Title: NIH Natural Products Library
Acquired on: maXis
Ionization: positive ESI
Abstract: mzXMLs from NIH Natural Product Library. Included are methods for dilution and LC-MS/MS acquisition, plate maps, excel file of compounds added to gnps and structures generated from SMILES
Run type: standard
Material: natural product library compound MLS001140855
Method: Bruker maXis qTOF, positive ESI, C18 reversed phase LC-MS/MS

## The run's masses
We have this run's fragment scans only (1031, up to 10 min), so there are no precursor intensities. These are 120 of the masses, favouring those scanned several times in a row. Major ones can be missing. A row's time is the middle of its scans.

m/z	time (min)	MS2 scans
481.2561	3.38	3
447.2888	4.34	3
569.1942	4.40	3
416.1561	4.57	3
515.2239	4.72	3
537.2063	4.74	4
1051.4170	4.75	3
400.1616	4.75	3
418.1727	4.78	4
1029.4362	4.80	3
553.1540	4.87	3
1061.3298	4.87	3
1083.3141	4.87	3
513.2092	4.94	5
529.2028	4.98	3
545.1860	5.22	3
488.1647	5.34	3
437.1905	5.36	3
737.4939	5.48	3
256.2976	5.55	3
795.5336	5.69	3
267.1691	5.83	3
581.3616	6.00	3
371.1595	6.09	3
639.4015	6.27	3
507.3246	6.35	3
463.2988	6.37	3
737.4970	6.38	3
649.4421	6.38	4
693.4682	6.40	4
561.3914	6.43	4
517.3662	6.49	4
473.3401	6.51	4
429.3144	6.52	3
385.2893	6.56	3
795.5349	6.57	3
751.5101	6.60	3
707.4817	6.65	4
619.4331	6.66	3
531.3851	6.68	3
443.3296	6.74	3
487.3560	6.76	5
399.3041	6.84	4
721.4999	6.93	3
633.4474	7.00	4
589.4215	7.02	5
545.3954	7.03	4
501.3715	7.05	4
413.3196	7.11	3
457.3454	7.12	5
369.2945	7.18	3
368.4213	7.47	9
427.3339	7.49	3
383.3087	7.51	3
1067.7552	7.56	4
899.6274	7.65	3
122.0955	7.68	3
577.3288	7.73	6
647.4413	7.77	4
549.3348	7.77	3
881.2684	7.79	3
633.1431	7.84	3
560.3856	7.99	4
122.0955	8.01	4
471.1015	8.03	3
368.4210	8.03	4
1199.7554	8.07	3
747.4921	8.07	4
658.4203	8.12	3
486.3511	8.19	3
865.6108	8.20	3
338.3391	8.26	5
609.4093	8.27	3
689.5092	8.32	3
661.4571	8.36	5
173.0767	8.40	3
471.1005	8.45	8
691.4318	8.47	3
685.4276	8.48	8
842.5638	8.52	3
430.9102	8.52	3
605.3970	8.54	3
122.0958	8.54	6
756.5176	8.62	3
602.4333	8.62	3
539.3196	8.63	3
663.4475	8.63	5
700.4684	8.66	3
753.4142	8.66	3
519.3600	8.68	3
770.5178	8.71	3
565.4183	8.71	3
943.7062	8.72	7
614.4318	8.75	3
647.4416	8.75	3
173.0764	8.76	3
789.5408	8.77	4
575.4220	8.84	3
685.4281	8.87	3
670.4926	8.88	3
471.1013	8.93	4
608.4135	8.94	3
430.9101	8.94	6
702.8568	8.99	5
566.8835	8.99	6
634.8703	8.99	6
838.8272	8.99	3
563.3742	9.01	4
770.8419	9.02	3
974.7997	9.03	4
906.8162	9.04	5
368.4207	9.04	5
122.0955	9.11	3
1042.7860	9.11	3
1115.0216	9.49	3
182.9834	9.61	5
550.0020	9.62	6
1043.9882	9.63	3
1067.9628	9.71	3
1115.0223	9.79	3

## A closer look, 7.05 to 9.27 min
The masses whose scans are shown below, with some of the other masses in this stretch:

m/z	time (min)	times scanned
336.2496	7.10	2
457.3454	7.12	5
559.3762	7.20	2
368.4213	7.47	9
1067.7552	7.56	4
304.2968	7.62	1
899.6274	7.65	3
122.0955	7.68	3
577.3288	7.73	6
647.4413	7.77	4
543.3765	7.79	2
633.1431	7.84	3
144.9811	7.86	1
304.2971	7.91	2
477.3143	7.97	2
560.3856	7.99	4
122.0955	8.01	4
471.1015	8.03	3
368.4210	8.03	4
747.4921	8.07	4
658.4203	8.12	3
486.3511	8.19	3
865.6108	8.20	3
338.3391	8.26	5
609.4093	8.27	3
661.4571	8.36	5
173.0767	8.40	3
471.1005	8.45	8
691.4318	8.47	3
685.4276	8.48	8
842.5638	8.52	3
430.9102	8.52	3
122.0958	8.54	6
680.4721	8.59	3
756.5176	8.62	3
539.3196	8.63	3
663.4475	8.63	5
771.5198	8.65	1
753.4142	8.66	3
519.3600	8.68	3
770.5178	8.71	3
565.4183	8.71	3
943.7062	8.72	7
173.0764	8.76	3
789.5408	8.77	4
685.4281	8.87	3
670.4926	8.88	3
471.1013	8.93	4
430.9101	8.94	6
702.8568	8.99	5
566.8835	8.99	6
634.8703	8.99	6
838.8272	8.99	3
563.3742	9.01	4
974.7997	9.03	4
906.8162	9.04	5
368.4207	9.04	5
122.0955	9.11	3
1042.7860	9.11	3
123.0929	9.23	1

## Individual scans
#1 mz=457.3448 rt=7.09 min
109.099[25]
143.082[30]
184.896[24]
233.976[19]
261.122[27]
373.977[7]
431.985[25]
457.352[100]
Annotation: Tentative formulas, best first: C24H51NaO4P+ 0.10.

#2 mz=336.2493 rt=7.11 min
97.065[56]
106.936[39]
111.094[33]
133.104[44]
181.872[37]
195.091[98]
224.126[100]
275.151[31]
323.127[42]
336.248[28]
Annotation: Best ion formula, uncertain: C20H34NO3+. A better scan would help confirm this. Much of the strong signal is not assigned to this ion.

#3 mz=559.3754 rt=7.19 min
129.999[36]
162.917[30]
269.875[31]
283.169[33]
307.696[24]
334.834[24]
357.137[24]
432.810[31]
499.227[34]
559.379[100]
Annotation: Unassigned.

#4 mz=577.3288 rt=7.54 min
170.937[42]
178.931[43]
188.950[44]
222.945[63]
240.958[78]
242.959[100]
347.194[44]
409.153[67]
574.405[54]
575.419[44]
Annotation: Unknown.

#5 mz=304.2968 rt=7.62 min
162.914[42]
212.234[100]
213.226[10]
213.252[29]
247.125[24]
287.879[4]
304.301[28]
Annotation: Best ion formula, uncertain: C21H38N+. A better scan would help confirm this. Much of the strong signal is not assigned to this ion.

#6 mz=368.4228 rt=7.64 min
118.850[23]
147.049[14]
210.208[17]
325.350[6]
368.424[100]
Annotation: Best ion formula, uncertain: C25H54N+.

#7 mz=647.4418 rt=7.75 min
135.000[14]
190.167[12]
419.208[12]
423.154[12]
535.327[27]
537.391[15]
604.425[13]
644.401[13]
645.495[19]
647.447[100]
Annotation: No confident match or formula.

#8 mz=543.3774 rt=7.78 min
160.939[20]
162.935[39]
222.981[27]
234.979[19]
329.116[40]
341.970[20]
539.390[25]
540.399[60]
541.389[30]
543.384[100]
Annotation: Unknown.

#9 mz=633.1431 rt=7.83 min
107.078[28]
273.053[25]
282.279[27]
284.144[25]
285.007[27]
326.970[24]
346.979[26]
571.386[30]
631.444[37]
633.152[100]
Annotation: Best ion formula, uncertain: C27H30NaO16+. A better scan would help confirm this.

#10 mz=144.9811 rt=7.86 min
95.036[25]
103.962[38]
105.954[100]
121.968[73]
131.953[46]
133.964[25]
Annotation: Best ion formula, uncertain: C5H2N2NaS+. A better scan would help confirm this. Much of the strong signal is not assigned to this ion.

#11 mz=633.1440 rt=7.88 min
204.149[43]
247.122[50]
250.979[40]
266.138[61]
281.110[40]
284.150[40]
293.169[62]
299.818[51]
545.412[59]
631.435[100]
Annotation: Best ion formula, uncertain: C27H30NaO16+. A better scan would help confirm this. Much of the strong signal is not assigned to this ion.

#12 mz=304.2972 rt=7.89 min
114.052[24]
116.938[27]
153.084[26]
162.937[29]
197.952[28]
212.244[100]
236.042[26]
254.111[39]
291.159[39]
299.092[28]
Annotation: Ion formula C21H38N+; adduct and structure open. A better scan would help confirm this. Much of the strong signal is not assigned to this ion.

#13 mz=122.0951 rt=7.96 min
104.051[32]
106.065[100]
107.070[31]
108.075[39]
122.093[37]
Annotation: Ion formula C8H12N+; adduct and structure open. A better scan would help confirm this.

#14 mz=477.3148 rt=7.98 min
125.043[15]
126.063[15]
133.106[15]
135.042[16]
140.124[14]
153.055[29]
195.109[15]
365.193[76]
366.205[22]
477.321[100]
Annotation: Best ion formula, uncertain: C26H46NaO6+. A better scan would help confirm this.

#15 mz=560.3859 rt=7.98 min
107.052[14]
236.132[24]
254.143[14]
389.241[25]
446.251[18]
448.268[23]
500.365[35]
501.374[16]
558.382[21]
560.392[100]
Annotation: Best ion formula, uncertain: C31H55NNaO6+. A better scan would help confirm this.

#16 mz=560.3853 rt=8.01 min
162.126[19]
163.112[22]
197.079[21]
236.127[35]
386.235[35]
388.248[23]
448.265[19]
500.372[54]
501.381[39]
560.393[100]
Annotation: Best ion formula, uncertain: C31H55NNaO6+. A better scan would help confirm this. (p = 0.67).
Assigned peaks: 560.393: precursor; 500.372: C29H51NNaO4+; 448.265: C23H39NNaO6+; 388.248: C21H35NNaO4+; 386.235: C21H33NNaO4+; 197.079: C8H14NaO4+; 162.126: C9H17NNa+

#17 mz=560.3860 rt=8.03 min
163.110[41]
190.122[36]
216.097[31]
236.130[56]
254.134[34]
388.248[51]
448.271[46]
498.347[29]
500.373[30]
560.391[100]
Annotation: Best ion formula, uncertain: C31H55NNaO6+. A better scan would help confirm this. (p = 0.68).
Assigned peaks: 560.391: precursor; 500.373: C29H51NNaO4+; 448.271: C23H39NNaO6+; 388.248: C21H35NNaO4+; 236.130: C13H18NO3+; 163.110: C9H16NaO+

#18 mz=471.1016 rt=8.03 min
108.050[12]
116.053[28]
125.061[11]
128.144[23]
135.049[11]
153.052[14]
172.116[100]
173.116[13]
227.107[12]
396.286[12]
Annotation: Low-mass fragments fit 128.144 C8H18N+.

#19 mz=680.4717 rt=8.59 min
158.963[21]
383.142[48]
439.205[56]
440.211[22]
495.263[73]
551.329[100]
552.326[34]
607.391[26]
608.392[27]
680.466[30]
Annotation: Best ion formula, uncertain: C42H67NO4P+. This ion alone may not settle the call. (p = 0.52).
Assigned peaks: 608.392: C37H55NO4P+; 607.391: C38H56O4P+; 552.326: C33H47NO4P+; 551.329: C34H48O4P+; 495.263: C30H40O4P+; 439.205: C26H32O4P+; 383.142: C22H24O4P+

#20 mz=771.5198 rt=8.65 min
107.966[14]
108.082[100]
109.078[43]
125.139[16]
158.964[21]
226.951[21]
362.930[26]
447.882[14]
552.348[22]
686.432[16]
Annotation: Low-mass fragments fit 109.078 C6H9N2+, 108.082 C7H10N+.

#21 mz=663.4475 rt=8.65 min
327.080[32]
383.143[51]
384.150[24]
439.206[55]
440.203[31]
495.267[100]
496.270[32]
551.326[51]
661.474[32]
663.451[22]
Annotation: Tentative: Tris(2,4-di-tert-butylphenyl)phosphate (C42H63O4P, [M+H]+), CC(C)(C)c1ccc(OP(=O)(Oc2ccc(C(C)(C)C)cc2C(C)(C)C)Oc2ccc(C(C)(C)C)cc2C(C)(C)C)c(C(C)(C)C)c1, or a close isomer.
Assigned peaks: 663.451: precursor; 551.326: C34H48O4P+; 495.267: C30H40O4P+; 439.206: C26H32O4P+; 383.143: C22H24O4P+

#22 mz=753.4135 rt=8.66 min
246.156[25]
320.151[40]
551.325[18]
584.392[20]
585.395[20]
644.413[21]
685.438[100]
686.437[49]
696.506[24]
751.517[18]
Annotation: Unassigned.

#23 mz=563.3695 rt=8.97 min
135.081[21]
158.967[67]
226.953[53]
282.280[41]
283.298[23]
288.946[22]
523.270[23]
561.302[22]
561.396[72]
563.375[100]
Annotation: No confident match or formula.

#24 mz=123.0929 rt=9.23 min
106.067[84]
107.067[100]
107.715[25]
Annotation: Best ion formula, uncertain: C7H11N2+. A better scan would help confirm this.

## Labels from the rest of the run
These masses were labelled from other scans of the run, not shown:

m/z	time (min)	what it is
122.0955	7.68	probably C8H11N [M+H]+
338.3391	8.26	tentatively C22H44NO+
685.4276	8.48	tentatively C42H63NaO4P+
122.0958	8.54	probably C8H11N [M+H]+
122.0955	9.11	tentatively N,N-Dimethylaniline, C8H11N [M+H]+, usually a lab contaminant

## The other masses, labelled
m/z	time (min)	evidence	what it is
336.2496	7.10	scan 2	tentatively C20H34NO3+ (the spectrum may be mixed)
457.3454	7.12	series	likely an ethoxylated polymer, one of a series with steps of C2H4O
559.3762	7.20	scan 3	no label
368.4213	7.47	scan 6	tentatively C25H54N+
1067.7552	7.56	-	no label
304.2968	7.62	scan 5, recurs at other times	tentatively C21H38N+ (the spectrum may be mixed) (perhaps background, or a peak's tail)
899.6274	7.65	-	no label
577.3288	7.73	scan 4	no label
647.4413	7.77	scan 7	no label
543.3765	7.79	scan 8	no label
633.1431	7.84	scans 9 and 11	tentatively C27H30NaO16+
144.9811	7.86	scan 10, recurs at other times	tentatively C5H2N2NaS+ (the spectrum may be mixed) (perhaps background, or a peak's tail)
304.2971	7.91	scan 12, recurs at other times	probably C21H38N+ (the spectrum may be mixed) (perhaps background, or a peak's tail)
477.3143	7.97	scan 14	tentatively C26H46NaO6+
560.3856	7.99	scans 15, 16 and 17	tentatively C31H55NNaO6+
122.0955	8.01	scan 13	probably C8H12N+
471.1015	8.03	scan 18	no label
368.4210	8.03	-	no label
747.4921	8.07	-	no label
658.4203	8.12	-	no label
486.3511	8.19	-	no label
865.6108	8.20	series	likely an ethoxylated polymer, one of a series with steps of C2H4O
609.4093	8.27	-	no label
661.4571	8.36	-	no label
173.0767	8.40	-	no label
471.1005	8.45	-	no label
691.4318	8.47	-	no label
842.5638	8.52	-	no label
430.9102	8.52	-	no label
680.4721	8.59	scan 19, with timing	probably [M+NH4]+ of the molecule that gives 663.4475 (tentatively Tris(2,4-di-tert-butylphenyl)phosphate or an isomer), usually a lab contaminant
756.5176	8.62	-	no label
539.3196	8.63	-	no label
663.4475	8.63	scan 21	tentatively Tris(2,4-di-tert-butylphenyl)phosphate or an isomer, C42H63O4P [M+H]+, usually a lab contaminant
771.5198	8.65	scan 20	no label
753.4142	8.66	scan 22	no label
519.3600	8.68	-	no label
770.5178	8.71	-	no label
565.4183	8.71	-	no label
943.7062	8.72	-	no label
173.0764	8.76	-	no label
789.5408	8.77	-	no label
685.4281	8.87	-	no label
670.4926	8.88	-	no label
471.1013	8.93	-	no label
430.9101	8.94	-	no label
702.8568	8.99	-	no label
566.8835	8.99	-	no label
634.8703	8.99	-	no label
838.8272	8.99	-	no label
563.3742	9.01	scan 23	no label
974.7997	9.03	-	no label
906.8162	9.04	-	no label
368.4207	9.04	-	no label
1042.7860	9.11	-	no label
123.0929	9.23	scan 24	tentatively C7H11N2+

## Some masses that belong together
- At 8.63 min, 2 masses probably come from one molecule, tentatively Tris(2,4-di-tert-butylphenyl)phosphate or an isomer (C42H63O4P), usually a lab contaminant: 663.4475 [M+H]+ and 680.4721 [M+NH4]+.